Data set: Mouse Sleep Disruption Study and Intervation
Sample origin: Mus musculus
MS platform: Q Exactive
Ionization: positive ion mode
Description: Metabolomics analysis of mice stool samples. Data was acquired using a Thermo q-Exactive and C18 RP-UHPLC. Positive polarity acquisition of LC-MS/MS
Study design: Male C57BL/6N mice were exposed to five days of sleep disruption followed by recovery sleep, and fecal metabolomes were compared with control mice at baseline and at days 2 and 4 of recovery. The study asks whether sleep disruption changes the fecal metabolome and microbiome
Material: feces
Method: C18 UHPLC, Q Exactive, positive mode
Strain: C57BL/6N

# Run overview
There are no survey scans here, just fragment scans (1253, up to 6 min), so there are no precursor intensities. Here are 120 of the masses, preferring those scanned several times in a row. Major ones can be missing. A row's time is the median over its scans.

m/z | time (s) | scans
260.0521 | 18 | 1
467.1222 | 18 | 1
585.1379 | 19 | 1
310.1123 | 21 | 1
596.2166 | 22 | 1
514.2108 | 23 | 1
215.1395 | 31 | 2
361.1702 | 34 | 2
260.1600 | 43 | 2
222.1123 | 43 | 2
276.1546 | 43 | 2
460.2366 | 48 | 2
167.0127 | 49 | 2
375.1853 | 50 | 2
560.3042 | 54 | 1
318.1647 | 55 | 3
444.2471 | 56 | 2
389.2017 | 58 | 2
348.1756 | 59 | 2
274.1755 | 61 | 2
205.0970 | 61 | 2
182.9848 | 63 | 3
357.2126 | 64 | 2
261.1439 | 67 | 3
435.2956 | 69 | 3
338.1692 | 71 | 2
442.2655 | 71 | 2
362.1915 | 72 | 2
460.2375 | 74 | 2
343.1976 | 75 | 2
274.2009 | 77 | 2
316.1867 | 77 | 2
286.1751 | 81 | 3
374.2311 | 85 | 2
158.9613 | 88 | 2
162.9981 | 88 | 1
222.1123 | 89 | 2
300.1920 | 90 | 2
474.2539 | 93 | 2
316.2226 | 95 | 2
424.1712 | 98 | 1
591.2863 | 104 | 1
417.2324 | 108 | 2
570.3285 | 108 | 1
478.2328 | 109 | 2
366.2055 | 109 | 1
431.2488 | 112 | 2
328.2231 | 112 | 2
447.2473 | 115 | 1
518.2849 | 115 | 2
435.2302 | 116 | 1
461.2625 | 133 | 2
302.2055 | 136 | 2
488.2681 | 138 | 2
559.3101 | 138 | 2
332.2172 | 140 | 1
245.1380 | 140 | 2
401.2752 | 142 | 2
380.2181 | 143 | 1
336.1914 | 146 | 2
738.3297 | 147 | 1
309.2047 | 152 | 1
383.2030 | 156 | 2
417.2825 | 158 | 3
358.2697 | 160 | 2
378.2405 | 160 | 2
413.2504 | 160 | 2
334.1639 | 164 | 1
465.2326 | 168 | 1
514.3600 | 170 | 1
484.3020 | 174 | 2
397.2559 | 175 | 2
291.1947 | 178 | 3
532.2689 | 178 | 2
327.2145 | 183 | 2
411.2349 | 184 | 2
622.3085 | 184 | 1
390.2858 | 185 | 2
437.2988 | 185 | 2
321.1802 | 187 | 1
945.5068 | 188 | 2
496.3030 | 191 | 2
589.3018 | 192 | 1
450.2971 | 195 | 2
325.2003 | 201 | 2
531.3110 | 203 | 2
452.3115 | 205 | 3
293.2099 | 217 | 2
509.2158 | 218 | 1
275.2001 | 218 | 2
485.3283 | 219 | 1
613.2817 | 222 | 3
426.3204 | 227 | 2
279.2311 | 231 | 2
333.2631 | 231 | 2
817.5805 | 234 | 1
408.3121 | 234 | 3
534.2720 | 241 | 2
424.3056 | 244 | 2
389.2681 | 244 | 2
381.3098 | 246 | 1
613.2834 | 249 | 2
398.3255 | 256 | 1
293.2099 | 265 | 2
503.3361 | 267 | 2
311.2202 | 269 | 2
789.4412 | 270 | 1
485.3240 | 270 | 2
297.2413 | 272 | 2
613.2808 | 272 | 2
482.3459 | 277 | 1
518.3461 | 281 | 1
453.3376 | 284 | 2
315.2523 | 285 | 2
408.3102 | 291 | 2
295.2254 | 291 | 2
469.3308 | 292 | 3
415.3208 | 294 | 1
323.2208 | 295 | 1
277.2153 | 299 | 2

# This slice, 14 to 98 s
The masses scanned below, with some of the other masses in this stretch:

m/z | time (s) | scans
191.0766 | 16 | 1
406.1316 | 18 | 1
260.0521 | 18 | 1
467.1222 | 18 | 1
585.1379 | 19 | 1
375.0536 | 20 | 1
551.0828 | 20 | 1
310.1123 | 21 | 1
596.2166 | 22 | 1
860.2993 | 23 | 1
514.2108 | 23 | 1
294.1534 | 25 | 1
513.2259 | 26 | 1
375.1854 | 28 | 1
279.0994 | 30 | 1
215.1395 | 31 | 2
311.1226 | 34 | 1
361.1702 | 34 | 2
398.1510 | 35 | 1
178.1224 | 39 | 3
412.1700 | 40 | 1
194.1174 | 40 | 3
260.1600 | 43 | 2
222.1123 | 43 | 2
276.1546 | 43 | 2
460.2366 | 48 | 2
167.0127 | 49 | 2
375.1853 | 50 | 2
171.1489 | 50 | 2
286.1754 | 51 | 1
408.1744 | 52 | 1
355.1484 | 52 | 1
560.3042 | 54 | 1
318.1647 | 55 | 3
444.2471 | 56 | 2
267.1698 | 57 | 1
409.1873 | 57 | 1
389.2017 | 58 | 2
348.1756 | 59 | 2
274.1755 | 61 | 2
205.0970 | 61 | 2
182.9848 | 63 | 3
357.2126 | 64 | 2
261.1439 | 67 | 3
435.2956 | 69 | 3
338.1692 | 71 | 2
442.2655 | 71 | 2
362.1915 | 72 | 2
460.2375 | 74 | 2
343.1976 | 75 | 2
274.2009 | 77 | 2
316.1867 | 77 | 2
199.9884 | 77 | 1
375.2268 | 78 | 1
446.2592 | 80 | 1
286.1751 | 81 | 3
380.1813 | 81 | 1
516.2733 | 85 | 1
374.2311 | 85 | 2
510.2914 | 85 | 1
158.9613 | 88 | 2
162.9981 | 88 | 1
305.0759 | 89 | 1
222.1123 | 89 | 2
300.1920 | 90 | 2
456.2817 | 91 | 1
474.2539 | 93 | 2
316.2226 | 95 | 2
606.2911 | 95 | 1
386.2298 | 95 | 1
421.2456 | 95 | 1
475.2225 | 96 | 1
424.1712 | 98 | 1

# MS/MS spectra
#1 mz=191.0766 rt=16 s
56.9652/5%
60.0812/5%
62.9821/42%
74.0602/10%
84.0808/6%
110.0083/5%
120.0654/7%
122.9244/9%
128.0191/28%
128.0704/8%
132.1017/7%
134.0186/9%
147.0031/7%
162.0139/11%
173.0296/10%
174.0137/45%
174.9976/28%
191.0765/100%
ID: Small ions: 120.0654 C4H10NO3+.

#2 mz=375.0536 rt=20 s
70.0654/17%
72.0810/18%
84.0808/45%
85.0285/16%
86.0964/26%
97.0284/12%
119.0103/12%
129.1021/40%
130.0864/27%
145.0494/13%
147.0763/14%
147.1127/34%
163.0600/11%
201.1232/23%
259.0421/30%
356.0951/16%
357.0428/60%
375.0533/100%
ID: Mass differences fit H2O to 357.0428. Small ions: 147.1127 C6H15N2O2+, 147.0763 C5H11N2O3+, 130.0864 C6H12NO2+, 86.0964 C5H12N+, 85.0285 C4H5O2+, 84.0808 C5H10N+, 72.0810 C4H10N+, 70.0654 C4H8N+. Possible markers: 86.0964 (leucine or isoleucine immonium), 84.0808 (lysine or pipecolate immonium), 70.0654 (proline immonium).

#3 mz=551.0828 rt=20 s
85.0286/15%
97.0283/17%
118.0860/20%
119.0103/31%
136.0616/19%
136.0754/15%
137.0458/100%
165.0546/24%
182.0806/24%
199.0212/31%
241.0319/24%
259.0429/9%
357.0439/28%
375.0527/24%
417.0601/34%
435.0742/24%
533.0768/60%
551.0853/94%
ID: Mass differences fit C6H8O6 to 375.0527. Small ions: 118.0860 C5H12NO2+, 85.0286 C4H5O2+.

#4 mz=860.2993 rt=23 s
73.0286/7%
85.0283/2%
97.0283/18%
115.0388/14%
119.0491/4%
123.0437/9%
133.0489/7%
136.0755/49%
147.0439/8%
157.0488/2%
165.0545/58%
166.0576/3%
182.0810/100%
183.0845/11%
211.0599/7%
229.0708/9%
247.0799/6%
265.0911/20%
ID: Small ions: 115.0388 C5H7O3+, 73.0286 C3H5O2+.

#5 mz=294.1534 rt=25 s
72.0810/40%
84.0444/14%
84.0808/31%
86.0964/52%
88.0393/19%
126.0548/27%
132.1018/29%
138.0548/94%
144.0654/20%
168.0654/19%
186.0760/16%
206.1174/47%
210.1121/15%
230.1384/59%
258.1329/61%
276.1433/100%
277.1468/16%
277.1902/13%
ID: Ion C12H24NO7+, likely [M+H]+ of C12H23NO7; structure open. (p = 0.98).
Peak assignments: 276.1433 C12H22NO6+ loss of H2O | 258.1329 C12H20NO5+ loss of 2 H2O | 230.1384 C11H20NO4+ loss of CH2O2 + H2O | 210.1121 C11H16NO3+ | 144.0654 C6H10NO3+ | 138.0548 C7H8NO2+ | 132.1018 C6H14NO2+ | 126.0548 C6H8NO2+ | 88.0393 C3H6NO2+ | 86.0964 C5H12N+ | 84.0808 C5H10N+ | 84.0444 C4H6NO+ | 72.0810 C4H10N+

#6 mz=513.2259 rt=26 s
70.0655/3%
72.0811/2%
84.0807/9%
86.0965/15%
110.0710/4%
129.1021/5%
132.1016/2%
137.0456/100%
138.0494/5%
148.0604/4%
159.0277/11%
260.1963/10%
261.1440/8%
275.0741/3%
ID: Small ions: 86.0965 C5H12N+, 84.0807 C5H10N+.

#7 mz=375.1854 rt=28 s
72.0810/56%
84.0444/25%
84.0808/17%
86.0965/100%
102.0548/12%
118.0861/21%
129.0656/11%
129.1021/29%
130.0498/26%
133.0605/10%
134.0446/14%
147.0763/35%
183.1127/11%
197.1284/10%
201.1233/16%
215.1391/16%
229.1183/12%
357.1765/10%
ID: Tentatively Leu-Asp-Gln, CC(C)CC(N)C(=O)NC(CC(=O)O)C(=O)NC(CCC(N)=O)C(=O)O or a related isomer (C15H26N4O7, [M+H]+). (p = 0.52). Class: Polypeptides.
Candidates for C15H26N4O7 [M+H]+, with the chance of each: Leu-Asp-Gln, CC(C)CC(N)C(=O)NC(CC(=O)O)C(=O)NC(CCC(N)=O)C(=O)O (16%) | not listed (84%)
Peak assignments: 357.1765 C15H25N4O6+ loss of H2O | 229.1183 C10H17N2O4+ | 215.1391 C10H19N2O3+ | 201.1233 C9H17N2O3+ | 197.1284 C10H17N2O2+ | 183.1127 C9H15N2O2+ | 147.0763 C5H11N2O3+ | 134.0446 C4H8NO4+ | 133.0605 C4H9N2O3+ | 130.0498 C5H8NO3+ | 129.1021 C6H13N2O+ | 129.0656 C5H9N2O2+ | 118.0861 C5H12NO2+ | 102.0548 C4H8NO2+ | 86.0965 C5H12N+ | 84.0808 C5H10N+ | 84.0444 C4H6NO+ | 72.0810 C4H10N+

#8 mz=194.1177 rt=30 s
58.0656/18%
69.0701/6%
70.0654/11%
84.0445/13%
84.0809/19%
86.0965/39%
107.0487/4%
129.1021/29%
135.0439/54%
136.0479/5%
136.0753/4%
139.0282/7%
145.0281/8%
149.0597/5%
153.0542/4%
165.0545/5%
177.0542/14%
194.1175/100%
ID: Ion C11H16NO2+, likely [M+H]+ of C11H15NO2; structure open. A better scan would help confirm this. (p = 0.76).
Peak assignments: 194.1175 C11H16NO2+ precursor | 149.0597 C9H9O2+ loss of C2H7N | 136.0753 C8H10NO+ loss of C3H6O | 135.0439 C8H7O2+ loss of C3H9N | 107.0487 C7H7O+ loss of C4H9NO | 86.0965 C5H12N+ | 84.0809 C5H10N+ | 84.0445 C4H6NO+ | 70.0654 C4H8N+ | 69.0701 C5H9+ | 58.0656 C3H8N+

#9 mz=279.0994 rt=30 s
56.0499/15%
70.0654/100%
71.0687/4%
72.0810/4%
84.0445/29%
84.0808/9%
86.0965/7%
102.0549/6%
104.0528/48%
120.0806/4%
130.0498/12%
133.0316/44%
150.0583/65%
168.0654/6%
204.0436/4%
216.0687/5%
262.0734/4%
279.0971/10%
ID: [M+H]+ of C10H18N2O5S: gamma-Glutamylmethionine, CSCCC(NC(=O)CCC(N)C(=O)O)C(=O)O. (p = 0.95). Class: Carboxylic acids and derivatives.
Candidates for C10H18N2O5S [M+H]+, with the chance of each: gamma-Glutamylmethionine, CSCCC(NC(=O)CCC(N)C(=O)O)C(=O)O (95%) | not listed (5%)
Peak assignments: 262.0734 C10H16NO5S+ loss of NH3 | 216.0687 C9H14NO3S+ loss of CH5NO2 | 168.0654 C8H10NO3+ | 150.0583 C5H12NO2S+ | 133.0316 C5H9O2S+ | 130.0498 C5H8NO3+ | 120.0806 C8H10N+ | 104.0528 C4H10NS+ | 102.0549 C4H8NO2+ | 86.0965 C5H12N+ | 84.0808 C5H10N+ | 84.0445 C4H6NO+ | 72.0810 C4H10N+ | 70.0654 C4H8N+ | 56.0499 C3H6N+

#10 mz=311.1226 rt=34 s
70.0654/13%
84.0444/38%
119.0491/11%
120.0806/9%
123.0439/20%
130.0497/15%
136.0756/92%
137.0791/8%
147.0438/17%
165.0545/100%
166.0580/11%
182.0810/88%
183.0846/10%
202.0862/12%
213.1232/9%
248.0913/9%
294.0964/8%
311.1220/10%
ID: C14H18N2O6, seen as [M+H]+. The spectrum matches Glutamyltyrosine, NC(CCC(O)=NC(Cc1ccc(O)cc1)C(=O)O)C(=O)O (MSI level 2). Alternative with the same formula: alpha-Glutamyl-Tyrosine (NC(CCC(=O)O)C(=O)NC(Cc1ccc(O)cc1)C(=O)O). Compound class: Organic acids and derivatives / Carboxylic acids and derivatives.
Peak assignments: 311.1220 C14H19N2O6+ precursor | 294.0964 C14H16NO6+ loss of NH3 | 248.0913 C13H14NO4+ loss of CH5NO2 | 202.0862 C12H12NO2+ | 182.0810 C9H12NO3+ | 165.0545 C9H9O3+ | 147.0438 C9H7O2+ | 136.0756 C8H10NO+ | 130.0497 C5H8NO3+ | 123.0439 C7H7O2+ | 119.0491 C8H7O+ | 84.0444 C4H6NO+

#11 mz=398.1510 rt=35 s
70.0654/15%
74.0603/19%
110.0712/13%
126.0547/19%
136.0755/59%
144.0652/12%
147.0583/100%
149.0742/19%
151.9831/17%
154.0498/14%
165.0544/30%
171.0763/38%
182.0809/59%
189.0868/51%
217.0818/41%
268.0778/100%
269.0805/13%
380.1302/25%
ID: Small ions: 144.0652 C6H10NO3+, 74.0603 C3H8NO+, 70.0654 C4H8N+. Possible markers: 70.0654 (proline immonium).

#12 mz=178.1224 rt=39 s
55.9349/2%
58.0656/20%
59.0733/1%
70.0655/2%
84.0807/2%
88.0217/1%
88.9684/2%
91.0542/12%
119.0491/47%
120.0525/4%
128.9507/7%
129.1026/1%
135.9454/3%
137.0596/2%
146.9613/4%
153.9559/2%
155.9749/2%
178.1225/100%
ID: Tentatively trimethyl(phenacyl)azanium, C[N+](C)(C)CC(=O)c1ccccc1 or a related isomer (C11H16NO, [M]+). (p = 0.51).
Candidates for C11H16NO [M]+, with the chance of each: trimethyl(phenacyl)azanium, C[N+](C)(C)CC(=O)c1ccccc1 (44%) | not listed (56%)
Peak assignments: 178.1225 C11H16NO+ precursor | 119.0491 C8H7O+ loss of C3H9N | 91.0542 C7H7+ loss of C4H9NO | 70.0655 C4H8N+ | 58.0656 C3H8N+

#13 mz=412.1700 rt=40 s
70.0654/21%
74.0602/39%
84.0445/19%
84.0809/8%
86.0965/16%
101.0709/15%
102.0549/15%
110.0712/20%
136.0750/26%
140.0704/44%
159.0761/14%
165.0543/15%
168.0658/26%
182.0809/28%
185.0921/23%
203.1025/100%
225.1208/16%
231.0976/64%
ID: Tentatively Thr-Glu-Tyr, CC(O)C(N)C(=O)NC(CCC(=O)O)C(=O)NC(Cc1ccc(O)cc1)C(=O)O or a related isomer (C18H25N3O8, [M+H]+). (p = 0.52).
Candidates for C18H25N3O8 [M+H]+, with the chance of each: Thr-Glu-Tyr, CC(O)C(N)C(=O)NC(CCC(=O)O)C(=O)NC(Cc1ccc(O)cc1)C(=O)O (40%) | Glu-Thr-Tyr, CC(O)C(NC(=O)C(N)CCC(=O)O)C(=O)NC(Cc1ccc(O)cc1)C(=O)O (4%) | not listed (56%)
Peak assignments: 231.0976 C9H15N2O5+ | 203.1025 C8H15N2O4+ | 185.0921 C8H13N2O3+ | 182.0809 C9H12NO3+ | 168.0658 C8H10NO3+ | 165.0543 C9H9O3+ | 159.0761 C6H11N2O3+ | 140.0704 C7H10NO2+ | 136.0750 C8H10NO+ | 110.0712 C5H8N3+ | 102.0549 C4H8NO2+ | 101.0709 C4H9N2O+ | 86.0965 C5H12N+ | 84.0809 C5H10N+ | 84.0445 C4H6NO+ | 74.0602 C3H8NO+ | 70.0654 C4H8N+

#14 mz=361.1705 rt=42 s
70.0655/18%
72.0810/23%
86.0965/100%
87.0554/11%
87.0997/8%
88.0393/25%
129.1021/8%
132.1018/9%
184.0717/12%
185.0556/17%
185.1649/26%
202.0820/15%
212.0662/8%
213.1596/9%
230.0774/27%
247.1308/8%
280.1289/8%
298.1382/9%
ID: Tentatively Asn-Asp-Ile, CCC(C)C(NC(=O)C(CC(=O)O)NC(=O)C(N)CC(N)=O)C(=O)O or a related isomer (C14H24N4O7, [M+H]+). (p = 0.52). Class: Polypeptides.
Candidates for C14H24N4O7 [M+H]+, with the chance of each: Asn-Asp-Ile, CCC(C)C(NC(=O)C(CC(=O)O)NC(=O)C(N)CC(N)=O)C(=O)O (31%) | Asn-Asp-Leu, CC(C)CC(NC(=O)C(CC(=O)O)NC(=O)C(N)CC(N)=O)C(=O)O (6%) | not listed (63%)
Peak assignments: 298.1382 C13H20N3O5+ loss of CH5NO2 | 280.1289 C13H18N3O4+ | 230.0774 C8H12N3O5+ | 213.1596 C11H21N2O2+ | 212.0662 C8H10N3O4+ | 202.0820 C7H12N3O4+ | 185.1649 C10H21N2O+ | 185.0556 C7H9N2O4+ | 184.0717 C7H10N3O3+ | 132.1018 C6H14NO2+ | 129.1021 C6H13N2O+ | 88.0393 C3H6NO2+ | 87.0554 C3H7N2O+ | 86.0965 C5H12N+ | 72.0810 C4H10N+ | 70.0655 C4H8N+

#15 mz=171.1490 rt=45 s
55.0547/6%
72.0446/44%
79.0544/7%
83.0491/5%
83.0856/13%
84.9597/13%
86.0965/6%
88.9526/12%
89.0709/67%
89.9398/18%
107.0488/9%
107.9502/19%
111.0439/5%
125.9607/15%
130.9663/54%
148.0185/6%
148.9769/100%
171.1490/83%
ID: Best ion formula, uncertain: C9H19N2O+. Some main peaks are unassigned, so the spectrum may be mixed.

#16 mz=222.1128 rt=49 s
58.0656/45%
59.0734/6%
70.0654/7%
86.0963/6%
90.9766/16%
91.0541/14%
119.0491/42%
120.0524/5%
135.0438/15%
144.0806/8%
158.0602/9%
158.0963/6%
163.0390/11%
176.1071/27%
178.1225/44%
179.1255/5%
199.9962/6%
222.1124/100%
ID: Ion C12H16NO3+, likely [M+H]+ of C12H15NO3; structure open. (p = 0.76).
Peak assignments: 222.1124 C12H16NO3+ precursor | 178.1225 C11H16NO+ loss of CO2 | 176.1071 C11H14NO+ loss of CH2O2 | 163.0390 C9H7O3+ loss of C3H9N | 158.0963 C11H12N+ loss of CH2O2 + H2O | 158.0602 C10H8NO+ | 144.0806 C10H10N+ loss of C2H6O3 | 135.0438 C8H7O2+ loss of C4H9NO | 119.0491 C8H7O+ | 91.0541 C7H7+ | 86.0963 C5H12N+ | 70.0654 C4H8N+ | 58.0656 C3H8N+

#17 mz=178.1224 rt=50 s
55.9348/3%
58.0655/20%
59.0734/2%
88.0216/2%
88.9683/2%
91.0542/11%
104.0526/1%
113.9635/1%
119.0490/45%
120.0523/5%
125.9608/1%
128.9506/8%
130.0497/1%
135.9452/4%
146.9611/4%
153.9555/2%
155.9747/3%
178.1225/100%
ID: Tentatively trimethyl(phenacyl)azanium, C[N+](C)(C)CC(=O)c1ccccc1 or a related isomer (C11H16NO, [M]+). (p = 0.51).
Candidates for C11H16NO [M]+, with the chance of each: trimethyl(phenacyl)azanium, C[N+](C)(C)CC(=O)c1ccccc1 (44%) | not listed (56%)
Peak assignments: 178.1225 C11H16NO+ precursor | 119.0490 C8H7O+ loss of C3H9N | 91.0542 C7H7+ loss of C4H9NO | 58.0655 C3H8N+

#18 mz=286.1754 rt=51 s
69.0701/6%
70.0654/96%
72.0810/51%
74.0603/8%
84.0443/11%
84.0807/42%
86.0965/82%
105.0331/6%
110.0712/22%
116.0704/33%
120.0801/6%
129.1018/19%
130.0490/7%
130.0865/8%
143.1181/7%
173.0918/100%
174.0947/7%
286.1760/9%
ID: Ion C13H24N3O4+, likely [M+H]+ of C13H23N3O4; structure open. (p = 0.99).
Candidates for C13H23N3O4 [M+H]+, with the chance of each: Ile-Gly-Pro, CCC(C)C(N)C(=O)NCC(=O)N1CCCC1C(=O)O (10%) | CC(C)CC(N)C(=O)NCC(=O)N1CCCC1C(=O)O (8%) | not listed (82%)
Peak assignments: 286.1760 C13H24N3O4+ precursor | 173.0918 C7H13N2O3+ | 143.1181 C7H15N2O+ | 130.0865 C6H12NO2+ | 130.0490 C5H8NO3+ | 129.1018 C6H13N2O+ | 120.0801 C8H10N+ | 116.0704 C5H10NO2+ | 110.0712 C5H8N3+ | 105.0331 C7H5O+ | 86.0965 C5H12N+ | 84.0807 C5H10N+ | 84.0443 C4H6NO+ | 74.0603 C3H8NO+ | 72.0810 C4H10N+ | 70.0654 C4H8N+ | 69.0701 C5H9+

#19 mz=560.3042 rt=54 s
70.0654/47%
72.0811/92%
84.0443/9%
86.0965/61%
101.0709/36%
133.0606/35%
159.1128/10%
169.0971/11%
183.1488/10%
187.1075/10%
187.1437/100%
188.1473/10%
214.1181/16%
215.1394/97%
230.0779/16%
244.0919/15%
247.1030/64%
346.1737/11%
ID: Ion C23H42N7O9+, likely [M+H]+ of C23H41N7O9; structure open. (p = 0.95).
Peak assignments: 247.1030 C8H15N4O5+ | 244.0919 C9H14N3O5+ | 215.1394 C10H19N2O3+ | 214.1181 C9H16N3O3+ | 187.1437 C9H19N2O2+ | 187.1075 C8H15N2O3+ | 183.1488 C10H19N2O+ | 169.0971 C8H13N2O2+ | 159.1128 C7H15N2O2+ | 133.0606 C4H9N2O3+ | 101.0709 C4H9N2O+ | 86.0965 C5H12N+ | 84.0443 C4H6NO+ | 72.0811 C4H10N+ | 70.0654 C4H8N+

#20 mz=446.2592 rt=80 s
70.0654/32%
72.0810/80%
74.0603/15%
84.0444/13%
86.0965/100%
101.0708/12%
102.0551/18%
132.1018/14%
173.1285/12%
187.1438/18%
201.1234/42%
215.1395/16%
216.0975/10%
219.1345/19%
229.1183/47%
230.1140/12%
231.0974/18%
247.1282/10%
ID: Ion C19H36N5O7+, likely [M+H]+ of C19H35N5O7; structure open. A better scan would help confirm this. (p = 0.87).
Peak assignments: 247.1282 C10H19N2O5+ | 231.0974 C9H15N2O5+ | 230.1140 C9H16N3O4+ | 229.1183 C10H17N2O4+ | 219.1345 C9H19N2O4+ | 216.0975 C8H14N3O4+ | 215.1395 C10H19N2O3+ | 201.1234 C9H17N2O3+ | 187.1438 C9H19N2O2+ | 173.1285 C8H17N2O2+ | 132.1018 C6H14NO2+ | 102.0551 C4H8NO2+ | 101.0708 C4H9N2O+ | 86.0965 C5H12N+ | 84.0444 C4H6NO+ | 74.0603 C3H8NO+ | 72.0810 C4H10N+ | 70.0654 C4H8N+

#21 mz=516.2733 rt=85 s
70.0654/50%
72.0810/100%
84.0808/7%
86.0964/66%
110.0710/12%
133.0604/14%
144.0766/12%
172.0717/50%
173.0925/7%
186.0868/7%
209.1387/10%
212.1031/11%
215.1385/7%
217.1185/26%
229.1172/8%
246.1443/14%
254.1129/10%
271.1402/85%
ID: Composition C21H38N7O8+; not identified further. (p = 0.98).
Peak assignments: 254.1129 C11H16N3O4+ | 246.1443 C10H20N3O4+ | 229.1172 C10H17N2O4+ | 215.1385 C10H19N2O3+ | 212.1031 C9H14N3O3+ | 186.0868 C7H12N3O3+ | 173.0925 C7H13N2O3+ | 172.0717 C6H10N3O3+ | 144.0766 C5H10N3O2+ | 133.0604 C4H9N2O3+ | 110.0710 C5H8N3+ | 86.0964 C5H12N+ | 84.0808 C5H10N+ | 72.0810 C4H10N+ | 70.0654 C4H8N+

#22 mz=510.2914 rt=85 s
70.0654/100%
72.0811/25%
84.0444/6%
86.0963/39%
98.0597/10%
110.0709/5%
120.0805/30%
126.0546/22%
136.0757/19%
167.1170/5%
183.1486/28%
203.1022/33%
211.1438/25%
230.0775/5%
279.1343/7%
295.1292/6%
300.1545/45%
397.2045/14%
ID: Ion C24H40N5O7+, likely [M+H]+ of C24H39N5O7; structure open. (p = 0.91).
Peak assignments: 300.1545 C13H22N3O5+ | 295.1292 C14H19N2O5+ | 279.1343 C14H19N2O4+ | 230.0775 C8H12N3O5+ | 211.1438 C11H19N2O2+ | 203.1022 C8H15N2O4+ | 183.1486 C10H19N2O+ | 167.1170 C9H15N2O+ | 136.0757 C8H10NO+ | 126.0546 C6H8NO2+ | 120.0805 C8H10N+ | 110.0709 C5H8N3+ | 98.0597 C5H8NO+ | 86.0963 C5H12N+ | 84.0444 C4H6NO+ | 72.0811 C4H10N+ | 70.0654 C4H8N+

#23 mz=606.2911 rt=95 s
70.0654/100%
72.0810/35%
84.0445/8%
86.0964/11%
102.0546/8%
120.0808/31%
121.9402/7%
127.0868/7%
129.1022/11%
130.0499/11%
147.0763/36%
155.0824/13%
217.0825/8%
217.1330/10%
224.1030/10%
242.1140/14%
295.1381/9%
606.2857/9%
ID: Best ion formula, uncertain: C32H40N5O7+. (p = 0.57).
Peak assignments: 606.2857 C32H40N5O7+ precursor | 295.1381 C13H19N4O4+ | 242.1140 C10H16N3O4+ | 224.1030 C10H14N3O3+ | 217.1330 C13H17N2O+ | 217.0825 C8H13N2O5+ | 147.0763 C5H11N2O3+ | 130.0499 C5H8NO3+ | 129.1022 C6H13N2O+ | 127.0868 C6H11N2O+ | 120.0808 C8H10N+ | 102.0546 C4H8NO2+ | 86.0964 C5H12N+ | 84.0445 C4H6NO+ | 72.0810 C4H10N+ | 70.0654 C4H8N+

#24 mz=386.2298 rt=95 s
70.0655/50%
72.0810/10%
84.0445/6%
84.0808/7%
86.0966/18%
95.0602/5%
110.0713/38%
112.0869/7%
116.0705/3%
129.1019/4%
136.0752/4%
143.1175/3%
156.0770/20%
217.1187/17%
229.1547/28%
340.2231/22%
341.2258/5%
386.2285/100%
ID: Ion C18H32N3O6+, likely [M+H]+ of C18H31N3O6; structure open. (p = 0.85).
Peak assignments: 386.2285 C18H32N3O6+ precursor | 340.2231 C17H30N3O4+ loss of CH2O2 | 229.1547 C11H21N2O3+ | 217.1187 C9H17N2O4+ | 156.0770 C6H10N3O2+ | 143.1175 C7H15N2O+ | 136.0752 C8H10NO+ | 129.1019 C6H13N2O+ | 116.0705 C5H10NO2+ | 112.0869 C5H10N3+ | 110.0713 C5H8N3+ | 95.0602 C5H7N2+ | 86.0966 C5H12N+ | 84.0808 C5H10N+ | 84.0445 C4H6NO+ | 72.0810 C4H10N+ | 70.0655 C4H8N+

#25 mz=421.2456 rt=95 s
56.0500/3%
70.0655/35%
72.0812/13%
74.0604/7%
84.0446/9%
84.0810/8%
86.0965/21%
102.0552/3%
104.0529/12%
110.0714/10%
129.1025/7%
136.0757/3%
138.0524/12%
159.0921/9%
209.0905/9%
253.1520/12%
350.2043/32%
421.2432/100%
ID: Small ions: 136.0757 C8H10NO+, 129.1025 C6H13N2O+, 102.0552 C4H8NO2+, 86.0965 C5H12N+, 84.0810 C5H10N+, 84.0446 C4H6NO+, 74.0604 C3H8NO+, 72.0812 C4H10N+, 70.0655 C4H8N+, 56.0500 C3H6N+. Possible markers: 86.0965 (leucine or isoleucine immonium), 84.0810 (lysine or pipecolate immonium), 84.0446 (glutamate or glutamine fragment).

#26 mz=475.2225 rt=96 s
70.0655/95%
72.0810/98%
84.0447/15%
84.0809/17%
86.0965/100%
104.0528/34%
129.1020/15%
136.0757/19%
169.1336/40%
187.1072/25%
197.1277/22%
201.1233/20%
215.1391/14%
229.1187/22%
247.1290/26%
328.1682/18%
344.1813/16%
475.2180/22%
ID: Ion C20H35N4O7S+, likely [M+H]+ of C20H34N4O7S; structure open. (p = 0.94).
Peak assignments: 475.2180 C20H35N4O7S+ precursor | 344.1813 C15H26N3O6+ | 328.1682 C15H26N3O3S+ | 247.1290 C10H19N2O5+ | 229.1187 C10H17N2O4+ | 215.1391 C10H19N2O3+ | 201.1233 C9H17N2O3+ | 197.1277 C10H17N2O2+ | 187.1072 C8H15N2O3+ | 169.1336 C9H17N2O+ | 136.0757 C8H10NO+ | 129.1020 C6H13N2O+ | 104.0528 C4H10NS+ | 86.0965 C5H12N+ | 84.0809 C5H10N+ | 84.0447 C4H6NO+ | 72.0810 C4H10N+ | 70.0655 C4H8N+

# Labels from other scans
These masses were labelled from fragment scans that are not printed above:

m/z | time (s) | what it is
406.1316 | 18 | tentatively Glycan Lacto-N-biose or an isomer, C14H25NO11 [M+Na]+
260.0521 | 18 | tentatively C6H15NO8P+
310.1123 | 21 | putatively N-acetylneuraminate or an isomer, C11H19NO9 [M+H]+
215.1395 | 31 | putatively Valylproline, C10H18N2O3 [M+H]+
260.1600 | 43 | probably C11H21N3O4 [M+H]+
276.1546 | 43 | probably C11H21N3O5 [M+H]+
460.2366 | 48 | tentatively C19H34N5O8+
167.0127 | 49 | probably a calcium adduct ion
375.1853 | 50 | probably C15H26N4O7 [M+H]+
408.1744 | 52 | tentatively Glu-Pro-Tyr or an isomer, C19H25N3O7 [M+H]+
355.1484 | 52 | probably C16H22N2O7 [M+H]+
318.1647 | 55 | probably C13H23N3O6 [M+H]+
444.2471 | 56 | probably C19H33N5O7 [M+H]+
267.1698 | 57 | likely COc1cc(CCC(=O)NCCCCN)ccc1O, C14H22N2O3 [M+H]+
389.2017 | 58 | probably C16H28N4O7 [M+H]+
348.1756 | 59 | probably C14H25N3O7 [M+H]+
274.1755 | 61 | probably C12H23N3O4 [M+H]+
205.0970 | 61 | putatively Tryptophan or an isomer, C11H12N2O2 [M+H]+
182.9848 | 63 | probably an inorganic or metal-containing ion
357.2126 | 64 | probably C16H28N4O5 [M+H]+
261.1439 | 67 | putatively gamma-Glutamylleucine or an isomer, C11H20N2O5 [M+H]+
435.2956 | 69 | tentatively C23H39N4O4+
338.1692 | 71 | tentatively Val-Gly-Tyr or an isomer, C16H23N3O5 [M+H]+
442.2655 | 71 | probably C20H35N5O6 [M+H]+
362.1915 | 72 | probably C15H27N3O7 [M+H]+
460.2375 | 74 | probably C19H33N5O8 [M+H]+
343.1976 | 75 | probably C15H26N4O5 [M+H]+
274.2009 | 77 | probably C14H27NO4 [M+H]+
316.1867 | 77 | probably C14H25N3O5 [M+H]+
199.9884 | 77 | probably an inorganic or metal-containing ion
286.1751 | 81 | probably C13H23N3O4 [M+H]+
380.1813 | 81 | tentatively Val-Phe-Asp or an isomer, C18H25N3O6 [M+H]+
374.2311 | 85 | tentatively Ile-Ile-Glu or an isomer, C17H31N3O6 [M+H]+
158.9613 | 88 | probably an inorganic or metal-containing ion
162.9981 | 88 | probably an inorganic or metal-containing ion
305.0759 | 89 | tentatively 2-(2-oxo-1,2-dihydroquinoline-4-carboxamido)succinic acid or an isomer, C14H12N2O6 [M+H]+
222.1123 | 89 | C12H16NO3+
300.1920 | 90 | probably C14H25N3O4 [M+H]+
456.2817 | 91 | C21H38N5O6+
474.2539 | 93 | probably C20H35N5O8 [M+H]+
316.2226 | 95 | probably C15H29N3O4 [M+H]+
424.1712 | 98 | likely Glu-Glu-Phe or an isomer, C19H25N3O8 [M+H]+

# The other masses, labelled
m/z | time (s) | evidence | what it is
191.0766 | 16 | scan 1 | not assigned
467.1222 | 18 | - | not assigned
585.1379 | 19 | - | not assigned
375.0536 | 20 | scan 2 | not assigned
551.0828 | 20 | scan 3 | not assigned
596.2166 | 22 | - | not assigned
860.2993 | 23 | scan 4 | not assigned
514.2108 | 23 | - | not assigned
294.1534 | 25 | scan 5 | probably C12H23NO7 [M+H]+
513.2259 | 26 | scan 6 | not assigned
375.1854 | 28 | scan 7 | tentatively Leu-Asp-Gln or an isomer, C15H26N4O7 [M+H]+
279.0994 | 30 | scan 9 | gamma-Glutamylmethionine, C10H18N2O5S [M+H]+
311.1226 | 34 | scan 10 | putatively Glutamyltyrosine or an isomer, C14H18N2O6 [M+H]+
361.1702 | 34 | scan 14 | tentatively Asn-Asp-Ile or an isomer, C14H24N4O7 [M+H]+
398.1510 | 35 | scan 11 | not assigned
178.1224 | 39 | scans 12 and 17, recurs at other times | tentatively trimethyl(phenacyl)azanium or an isomer, C11H16NO [M]+ (perhaps background, or a peak's tail)
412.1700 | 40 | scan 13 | tentatively Thr-Glu-Tyr or an isomer, C18H25N3O8 [M+H]+
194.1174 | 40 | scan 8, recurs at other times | probably C11H15NO2 [M+H]+ (perhaps background, or a peak's tail)
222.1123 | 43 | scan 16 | probably C12H15NO3 [M+H]+
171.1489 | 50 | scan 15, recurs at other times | tentatively C9H19N2O+ (the spectrum may be mixed) (perhaps background, or a peak's tail)
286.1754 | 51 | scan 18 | probably C13H23N3O4 [M+H]+
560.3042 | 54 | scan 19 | probably C23H41N7O9 [M+H]+
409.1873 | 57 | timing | probably [2M+H]+ of the molecule that gives 205.0970 (putatively Tryptophan or an isomer)
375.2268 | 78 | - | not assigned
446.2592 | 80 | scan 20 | probably C19H35N5O7 [M+H]+
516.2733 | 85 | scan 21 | C21H38N7O8+
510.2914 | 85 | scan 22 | probably C24H39N5O7 [M+H]+
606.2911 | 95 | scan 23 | tentatively C32H40N5O7+
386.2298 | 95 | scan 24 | probably C18H31N3O6 [M+H]+
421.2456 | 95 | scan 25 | not assigned
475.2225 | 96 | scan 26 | probably C20H34N4O7S [M+H]+

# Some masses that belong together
- At 61 s, 2 masses probably come from one molecule, putatively Tryptophan or an isomer (C11H12N2O2): 205.0970 [M+H]+ and 409.1873 [2M+H]+.